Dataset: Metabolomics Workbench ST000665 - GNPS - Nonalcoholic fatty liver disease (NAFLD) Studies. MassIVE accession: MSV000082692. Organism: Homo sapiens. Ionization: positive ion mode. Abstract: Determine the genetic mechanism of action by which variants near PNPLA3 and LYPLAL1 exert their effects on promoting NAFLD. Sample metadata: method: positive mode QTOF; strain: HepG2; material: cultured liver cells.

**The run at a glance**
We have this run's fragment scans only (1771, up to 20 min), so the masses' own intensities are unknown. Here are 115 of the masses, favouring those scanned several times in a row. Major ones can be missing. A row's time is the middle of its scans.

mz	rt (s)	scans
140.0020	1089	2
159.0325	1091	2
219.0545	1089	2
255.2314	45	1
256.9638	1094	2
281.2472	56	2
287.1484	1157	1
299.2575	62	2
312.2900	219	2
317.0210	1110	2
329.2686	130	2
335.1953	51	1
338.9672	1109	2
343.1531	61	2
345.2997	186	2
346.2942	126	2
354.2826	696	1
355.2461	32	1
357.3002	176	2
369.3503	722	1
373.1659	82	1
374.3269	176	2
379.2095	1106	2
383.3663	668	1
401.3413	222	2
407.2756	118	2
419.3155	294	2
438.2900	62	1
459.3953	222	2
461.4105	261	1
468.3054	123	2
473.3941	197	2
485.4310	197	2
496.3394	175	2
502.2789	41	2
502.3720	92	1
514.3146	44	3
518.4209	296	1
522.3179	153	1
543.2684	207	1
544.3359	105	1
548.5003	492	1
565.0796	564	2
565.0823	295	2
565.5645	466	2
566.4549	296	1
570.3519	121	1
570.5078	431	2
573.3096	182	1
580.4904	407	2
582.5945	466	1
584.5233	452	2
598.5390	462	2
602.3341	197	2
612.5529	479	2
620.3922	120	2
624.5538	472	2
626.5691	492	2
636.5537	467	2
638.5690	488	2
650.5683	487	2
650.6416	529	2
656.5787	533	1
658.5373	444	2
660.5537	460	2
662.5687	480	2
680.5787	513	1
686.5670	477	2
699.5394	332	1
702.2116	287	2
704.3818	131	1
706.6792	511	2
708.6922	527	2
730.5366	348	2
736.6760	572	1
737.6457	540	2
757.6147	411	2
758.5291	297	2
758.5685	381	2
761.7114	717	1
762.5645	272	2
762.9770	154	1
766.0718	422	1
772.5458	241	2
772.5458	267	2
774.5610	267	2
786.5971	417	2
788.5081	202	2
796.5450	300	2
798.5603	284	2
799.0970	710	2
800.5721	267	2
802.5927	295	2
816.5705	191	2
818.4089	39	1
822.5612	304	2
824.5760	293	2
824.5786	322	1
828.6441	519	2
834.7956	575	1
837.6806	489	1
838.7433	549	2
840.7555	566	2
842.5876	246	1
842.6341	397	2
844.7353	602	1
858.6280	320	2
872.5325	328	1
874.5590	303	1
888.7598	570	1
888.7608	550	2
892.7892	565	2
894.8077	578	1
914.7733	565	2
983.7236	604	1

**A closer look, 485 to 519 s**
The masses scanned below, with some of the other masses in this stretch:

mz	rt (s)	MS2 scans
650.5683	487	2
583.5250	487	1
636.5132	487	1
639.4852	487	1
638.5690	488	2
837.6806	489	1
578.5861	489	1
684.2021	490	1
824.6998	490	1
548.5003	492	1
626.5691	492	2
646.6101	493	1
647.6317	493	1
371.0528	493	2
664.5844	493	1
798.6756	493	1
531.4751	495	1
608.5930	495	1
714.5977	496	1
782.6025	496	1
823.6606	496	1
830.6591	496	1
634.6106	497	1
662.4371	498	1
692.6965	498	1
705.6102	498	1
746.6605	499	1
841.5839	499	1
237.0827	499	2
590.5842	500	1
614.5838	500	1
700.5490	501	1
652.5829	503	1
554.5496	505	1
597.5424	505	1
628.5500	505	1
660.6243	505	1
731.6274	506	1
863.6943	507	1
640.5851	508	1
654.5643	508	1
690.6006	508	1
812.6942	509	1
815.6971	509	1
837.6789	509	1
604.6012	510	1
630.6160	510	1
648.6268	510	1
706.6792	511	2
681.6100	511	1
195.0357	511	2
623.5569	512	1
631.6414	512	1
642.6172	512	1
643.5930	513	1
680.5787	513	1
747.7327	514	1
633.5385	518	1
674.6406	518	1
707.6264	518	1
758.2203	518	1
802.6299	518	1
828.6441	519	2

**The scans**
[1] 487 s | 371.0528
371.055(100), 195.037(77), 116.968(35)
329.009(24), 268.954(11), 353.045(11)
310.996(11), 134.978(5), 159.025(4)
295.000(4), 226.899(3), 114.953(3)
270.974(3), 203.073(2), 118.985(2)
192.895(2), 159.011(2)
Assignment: Reads as metal adduct ion. Estimated probability 0.78.

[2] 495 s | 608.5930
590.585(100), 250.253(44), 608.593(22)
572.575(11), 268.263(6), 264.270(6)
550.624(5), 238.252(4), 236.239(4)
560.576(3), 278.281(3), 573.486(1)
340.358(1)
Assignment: Likely formula C39H77NO3 ([M+H]+, ion C39H78NO3+). Estimated probability 0.99.
Peaks:
- m/z 608.593 C39H78NO3+ (precursor)
- m/z 590.585 C39H76NO2+
- m/z 572.575 C39H74NO+
- m/z 268.263 C17H34NO+
- m/z 264.270 C18H34N+
- m/z 250.253 C17H32N+
- m/z 238.252 C16H32N+
- m/z 236.239 C16H30N+

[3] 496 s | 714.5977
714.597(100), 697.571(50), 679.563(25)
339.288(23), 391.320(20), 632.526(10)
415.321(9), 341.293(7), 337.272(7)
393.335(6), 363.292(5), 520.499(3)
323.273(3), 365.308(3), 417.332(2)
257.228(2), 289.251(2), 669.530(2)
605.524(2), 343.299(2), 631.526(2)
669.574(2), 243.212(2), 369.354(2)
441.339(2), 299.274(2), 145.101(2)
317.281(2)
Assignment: Formula only (level 4): ion C45H80NO5+; adduct uncertain.
Peaks:
- m/z 714.597 C45H80NO5+ (precursor)
- m/z 679.563 C45H75O4+
- m/z 632.526 C39H70NO5+
- m/z 415.321 C27H43O3+
- m/z 393.335 C25H45O3+
- m/z 391.320 C25H43O3+
- m/z 365.308 C23H41O3+
- m/z 363.292 C23H39O3+
- m/z 339.288 C21H39O3+
- m/z 337.272 C21H37O3+
- m/z 323.273 C24H35+
- m/z 289.251 C20H33O+
- m/z 257.228 C19H29+

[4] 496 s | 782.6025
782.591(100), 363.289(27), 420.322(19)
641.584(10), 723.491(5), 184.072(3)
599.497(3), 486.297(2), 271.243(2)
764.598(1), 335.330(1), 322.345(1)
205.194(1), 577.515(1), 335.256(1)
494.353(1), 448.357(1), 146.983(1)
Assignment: The ion is C45H85NO7P+. Estimated probability 0.98.
Peaks:
- m/z 764.598 C45H83NO6P+
- m/z 486.297 C25H45NO6P+
- m/z 420.322 C22H47NO4P+
- m/z 363.289 C23H39O3+
- m/z 335.330 C23H43O+
- m/z 322.345 C22H44N+
- m/z 271.243 C20H31+
- m/z 184.072 C5H15NO4P+

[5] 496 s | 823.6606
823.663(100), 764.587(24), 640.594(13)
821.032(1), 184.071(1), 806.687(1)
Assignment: The ion is C46H93N2NaO6P+.

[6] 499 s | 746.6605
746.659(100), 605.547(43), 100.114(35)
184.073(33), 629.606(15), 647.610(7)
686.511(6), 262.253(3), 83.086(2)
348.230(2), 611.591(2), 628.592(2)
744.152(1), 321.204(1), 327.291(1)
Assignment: By mass alone: 100.114 C6H14N+, 83.086 C6H11+. No formula scored well. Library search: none.

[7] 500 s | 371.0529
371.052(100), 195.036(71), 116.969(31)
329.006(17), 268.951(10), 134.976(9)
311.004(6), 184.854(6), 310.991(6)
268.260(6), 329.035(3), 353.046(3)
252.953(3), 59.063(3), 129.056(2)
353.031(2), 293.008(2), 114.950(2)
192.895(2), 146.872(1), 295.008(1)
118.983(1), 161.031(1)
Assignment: Reads as metal adduct ion. Estimated probability 0.78.

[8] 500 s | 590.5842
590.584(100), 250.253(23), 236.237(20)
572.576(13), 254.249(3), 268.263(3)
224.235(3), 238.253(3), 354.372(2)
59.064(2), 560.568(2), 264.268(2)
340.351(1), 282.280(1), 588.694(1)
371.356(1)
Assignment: Elutes with scan 2, and the two masses fit one molecule, C39H77NO3, as [M+H]+ there and [M+H-H2O]+ here. So this ion is probably C39H76NO2+.
Peaks:
- m/z 590.584 C39H76NO2+ (precursor)
- m/z 572.576 C39H74NO+
- m/z 354.372 C23H48NO+
- m/z 268.263 C17H34NO+
- m/z 264.268 C18H34N+
- m/z 254.249 C16H32NO+
- m/z 250.253 C17H32N+
- m/z 238.253 C16H32N+
- m/z 236.237 C16H30N+

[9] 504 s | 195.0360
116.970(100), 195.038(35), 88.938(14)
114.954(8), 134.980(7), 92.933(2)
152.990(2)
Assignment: Reads as inorganic or metal-containing ion. Estimated probability 0.80.

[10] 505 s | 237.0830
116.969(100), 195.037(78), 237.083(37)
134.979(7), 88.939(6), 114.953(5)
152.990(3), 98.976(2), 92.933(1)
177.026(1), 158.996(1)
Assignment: Reads as inorganic or metal-containing ion. Estimated probability 0.93.

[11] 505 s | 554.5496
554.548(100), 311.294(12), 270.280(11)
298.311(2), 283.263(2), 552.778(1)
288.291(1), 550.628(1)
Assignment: Formula candidates: C35H72NO3+, score 0.80. If right, neutral C35H71NO3, [M+H]+. Assuming C35H72NO3+: fragment formulas: 311.294 C20H39O2+, 298.311 C19H40NO+, 288.291 C17H38NO2+, 283.263 C18H35O2+, 270.280 C17H36NO+. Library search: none.

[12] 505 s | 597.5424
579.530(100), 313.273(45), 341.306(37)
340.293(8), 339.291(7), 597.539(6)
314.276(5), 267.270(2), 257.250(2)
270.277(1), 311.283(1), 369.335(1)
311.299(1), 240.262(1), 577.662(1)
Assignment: The ion is C37H73O5+. This ion alone may not settle the call.

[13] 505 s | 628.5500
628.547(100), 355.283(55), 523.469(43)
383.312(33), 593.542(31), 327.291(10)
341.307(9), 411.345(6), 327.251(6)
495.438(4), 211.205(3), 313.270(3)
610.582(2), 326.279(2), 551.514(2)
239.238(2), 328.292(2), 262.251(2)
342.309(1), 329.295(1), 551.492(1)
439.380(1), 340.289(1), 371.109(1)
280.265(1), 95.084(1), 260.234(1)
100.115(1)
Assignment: The ion is C37H74NO6+. Estimated probability 1.00.
Peaks:
- m/z 628.547 C37H74NO6+ (precursor)
- m/z 523.469 C33H63O4+
- m/z 495.438 C31H59O4+
- m/z 411.345 C25H47O4+
- m/z 355.283 C21H39O4+
- m/z 341.307 C21H41O3+
- m/z 327.291 C20H39O3+
- m/z 327.251 C19H35O4+
- m/z 211.205 C14H27O+

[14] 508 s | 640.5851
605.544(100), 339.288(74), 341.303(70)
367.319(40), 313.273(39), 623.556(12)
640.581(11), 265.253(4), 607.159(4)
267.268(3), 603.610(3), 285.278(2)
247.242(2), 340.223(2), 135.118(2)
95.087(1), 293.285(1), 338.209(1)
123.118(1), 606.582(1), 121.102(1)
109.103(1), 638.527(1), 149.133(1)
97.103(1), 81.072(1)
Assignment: The ion is C39H78NO5+. Estimated probability 1.00. Class: Glycerolipids.
Peaks:
- m/z 367.319 C23H43O3+
- m/z 341.303 C21H41O3+
- m/z 339.288 C21H39O3+
- m/z 313.273 C19H37O3+
- m/z 265.253 C18H33O+

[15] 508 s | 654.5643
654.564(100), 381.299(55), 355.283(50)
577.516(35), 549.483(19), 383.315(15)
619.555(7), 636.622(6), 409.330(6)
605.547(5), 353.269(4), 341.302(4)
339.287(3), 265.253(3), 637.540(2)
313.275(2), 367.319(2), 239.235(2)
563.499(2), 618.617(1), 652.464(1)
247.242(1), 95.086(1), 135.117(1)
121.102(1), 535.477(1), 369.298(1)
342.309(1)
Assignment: Likely formula C39H72O6 ([M+NH4]+, ion C39H76NO6+). Estimated probability 0.97.
Peaks:
- m/z 654.564 C39H76NO6+ (precursor)
- m/z 637.540 C39H73O6+
- m/z 577.516 C37H69O4+
- m/z 409.330 C25H45O4+
- m/z 383.315 C23H43O4+
- m/z 381.299 C23H41O4+
- m/z 355.283 C21H39O4+
- m/z 353.269 C21H37O4+
- m/z 265.253 C18H33O+

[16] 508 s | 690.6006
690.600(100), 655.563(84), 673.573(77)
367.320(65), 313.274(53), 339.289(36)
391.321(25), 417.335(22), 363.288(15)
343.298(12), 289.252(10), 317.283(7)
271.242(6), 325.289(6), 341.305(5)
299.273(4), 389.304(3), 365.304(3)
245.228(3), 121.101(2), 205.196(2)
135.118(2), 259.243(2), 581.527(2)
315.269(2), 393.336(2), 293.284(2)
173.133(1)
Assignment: [M+NH4]+ of DG 40:4, C43H76O5 (rule-based lipid annotation).
Peaks:
- m/z 690.600 C43H80NO5+ (precursor)
- m/z 673.573 C43H77O5+
- m/z 655.563 C43H75O4+
- m/z 417.335 C27H45O3+
- m/z 391.321 C25H43O3+
- m/z 367.320 C23H43O3+
- m/z 363.288 C23H39O3+
- m/z 343.298 C24H39O+
- m/z 341.305 C21H41O3+
- m/z 339.289 C21H39O3+
- m/z 325.289 C24H37+
- m/z 317.283 C22H37O+
- m/z 313.274 C19H37O3+
- m/z 299.273 C22H35+
- m/z 289.252 C20H33O+
- m/z 271.242 C20H31+

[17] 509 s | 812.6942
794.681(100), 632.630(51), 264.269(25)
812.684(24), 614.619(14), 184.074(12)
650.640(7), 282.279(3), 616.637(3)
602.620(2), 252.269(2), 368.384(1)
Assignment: The ion is C48H94NO8+. Estimated probability 1.00. Class: Sphingolipids.
Peaks:
- m/z 632.630 C42H82NO2+
- m/z 614.619 C42H80NO+
- m/z 264.269 C18H34N+

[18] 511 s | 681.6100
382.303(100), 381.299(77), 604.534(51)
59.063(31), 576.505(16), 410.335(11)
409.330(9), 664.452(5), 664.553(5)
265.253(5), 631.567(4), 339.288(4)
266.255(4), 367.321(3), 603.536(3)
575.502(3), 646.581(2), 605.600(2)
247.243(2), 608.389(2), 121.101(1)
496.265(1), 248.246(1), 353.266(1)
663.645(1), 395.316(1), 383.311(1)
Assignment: The ion is C41H81N2O5+. This ion alone may not settle the call.

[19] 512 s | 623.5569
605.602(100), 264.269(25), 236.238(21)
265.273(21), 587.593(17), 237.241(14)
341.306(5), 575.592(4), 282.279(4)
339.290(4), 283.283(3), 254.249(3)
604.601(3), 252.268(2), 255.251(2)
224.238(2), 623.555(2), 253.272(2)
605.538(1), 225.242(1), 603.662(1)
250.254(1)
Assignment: The ion is C39H75O5+. Much of the strong signal is not assigned to this ion.

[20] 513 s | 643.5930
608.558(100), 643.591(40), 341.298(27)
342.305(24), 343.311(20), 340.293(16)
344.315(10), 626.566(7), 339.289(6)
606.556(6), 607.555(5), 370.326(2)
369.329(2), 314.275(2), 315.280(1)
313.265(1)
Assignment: Tentative composition C38H79N2O5+. Estimated probability 0.69.
Peaks:
- m/z 608.558 C38H74NO4+
- m/z 343.311 C23H39N2+
- m/z 341.298 C23H37N2+
- m/z 339.289 C21H39O3+

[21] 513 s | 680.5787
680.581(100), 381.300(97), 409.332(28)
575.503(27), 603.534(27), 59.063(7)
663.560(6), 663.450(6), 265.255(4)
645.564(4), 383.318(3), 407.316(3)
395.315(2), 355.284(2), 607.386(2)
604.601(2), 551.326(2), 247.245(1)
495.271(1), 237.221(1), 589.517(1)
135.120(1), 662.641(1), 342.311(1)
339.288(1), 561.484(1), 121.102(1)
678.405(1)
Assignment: Likely formula C41H74O6 ([M+NH4]+, ion C41H78NO6+). Estimated probability 0.94.
Peaks:
- m/z 680.581 C41H78NO6+ (precursor)
- m/z 663.560 C41H75O6+
- m/z 603.534 C39H71O4+
- m/z 575.503 C37H67O4+
- m/z 409.332 C25H45O4+
- m/z 381.300 C23H41O4+
- m/z 265.255 C18H33O+

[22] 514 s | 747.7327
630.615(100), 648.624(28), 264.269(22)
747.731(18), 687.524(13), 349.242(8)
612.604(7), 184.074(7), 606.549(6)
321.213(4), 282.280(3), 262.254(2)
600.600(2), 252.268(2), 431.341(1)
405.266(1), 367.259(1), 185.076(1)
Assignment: Tentatively the lipid Cer 48:3;O2 (C48H91NO3, [M+NH4]+). Estimated probability 0.63.
Peaks:
- m/z 747.731 C48H95N2O3+ (precursor)
- m/z 630.615 C42H80NO2+
- m/z 264.269 C18H34N+

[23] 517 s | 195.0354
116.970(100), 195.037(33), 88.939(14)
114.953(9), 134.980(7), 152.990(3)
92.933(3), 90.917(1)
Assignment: Reads as inorganic or metal-containing ion. Estimated probability 0.80.

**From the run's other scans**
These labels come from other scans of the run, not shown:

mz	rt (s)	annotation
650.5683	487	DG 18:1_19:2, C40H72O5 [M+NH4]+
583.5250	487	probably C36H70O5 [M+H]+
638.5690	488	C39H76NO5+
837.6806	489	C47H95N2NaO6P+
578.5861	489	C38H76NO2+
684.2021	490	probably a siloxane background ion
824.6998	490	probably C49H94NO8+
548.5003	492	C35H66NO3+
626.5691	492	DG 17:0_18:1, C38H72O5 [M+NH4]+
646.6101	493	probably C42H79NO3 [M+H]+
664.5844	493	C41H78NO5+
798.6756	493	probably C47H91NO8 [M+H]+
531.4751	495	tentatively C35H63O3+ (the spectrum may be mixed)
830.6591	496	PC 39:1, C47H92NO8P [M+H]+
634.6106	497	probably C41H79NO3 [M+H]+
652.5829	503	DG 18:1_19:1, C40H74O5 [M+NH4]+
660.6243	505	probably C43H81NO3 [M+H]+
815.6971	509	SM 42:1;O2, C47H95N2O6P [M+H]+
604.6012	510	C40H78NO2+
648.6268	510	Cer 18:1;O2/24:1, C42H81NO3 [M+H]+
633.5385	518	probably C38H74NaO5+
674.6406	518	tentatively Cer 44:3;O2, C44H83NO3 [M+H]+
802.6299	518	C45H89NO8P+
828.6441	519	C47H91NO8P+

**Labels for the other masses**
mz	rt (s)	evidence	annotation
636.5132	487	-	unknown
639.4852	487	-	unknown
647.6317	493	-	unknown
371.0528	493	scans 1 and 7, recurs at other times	probably a metal adduct ion (perhaps background, or a peak's tail)
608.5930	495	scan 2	probably C39H77NO3 [M+H]+
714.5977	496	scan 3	C45H80NO5+
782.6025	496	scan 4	C45H85NO7P+
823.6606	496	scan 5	probably C46H93N2NaO6P+
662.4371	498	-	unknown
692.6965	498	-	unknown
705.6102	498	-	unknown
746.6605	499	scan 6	unknown
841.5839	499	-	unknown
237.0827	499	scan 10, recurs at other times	probably an inorganic or metal-containing ion (perhaps background, or a peak's tail)
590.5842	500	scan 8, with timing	probably [M+H-H2O]+ of the molecule that gives 608.5930 (C39H77NO3)
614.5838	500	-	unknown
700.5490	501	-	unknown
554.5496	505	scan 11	unknown
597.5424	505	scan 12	probably C37H73O5+
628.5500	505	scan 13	C37H74NO6+
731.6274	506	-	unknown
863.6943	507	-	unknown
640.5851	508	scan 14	C39H78NO5+
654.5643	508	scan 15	probably C39H72O6 [M+NH4]+
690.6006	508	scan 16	DG 40:4, C43H76O5 [M+NH4]+
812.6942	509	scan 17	C48H94NO8+
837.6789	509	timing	probably [M+Na]+ of the molecule that gives 815.6971 (SM 42:1;O2)
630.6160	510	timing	probably [M+H-H2O]+ of the molecule that gives 648.6268 (Cer 18:1;O2/24:1)
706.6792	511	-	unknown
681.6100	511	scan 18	probably C41H81N2O5+
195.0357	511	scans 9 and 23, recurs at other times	probably an inorganic or metal-containing ion (perhaps background, or a peak's tail)
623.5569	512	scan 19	probably C39H75O5+ (the spectrum may be mixed)
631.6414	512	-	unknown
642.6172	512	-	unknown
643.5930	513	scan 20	tentatively C38H79N2O5+
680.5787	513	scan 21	probably C41H74O6 [M+NH4]+
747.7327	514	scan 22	tentatively Cer 48:3;O2, C48H91NO3 [M+NH4]+
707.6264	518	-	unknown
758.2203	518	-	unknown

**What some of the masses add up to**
- At 495 s, 2 masses probably come from one molecule, C39H77NO3: 608.5930 [M+H]+ and 590.5842 [M+H-H2O]+.
- At 509 s, 2 masses probably come from one molecule, SM 42:1;O2 (C47H95N2O6P): 815.6971 [M+H]+ and 837.6789 [M+Na]+.
- At 510 s, 2 masses probably come from one molecule, Cer 18:1;O2/24:1 (C42H81NO3): 648.6268 [M+H]+ and 630.6160 [M+H-H2O]+.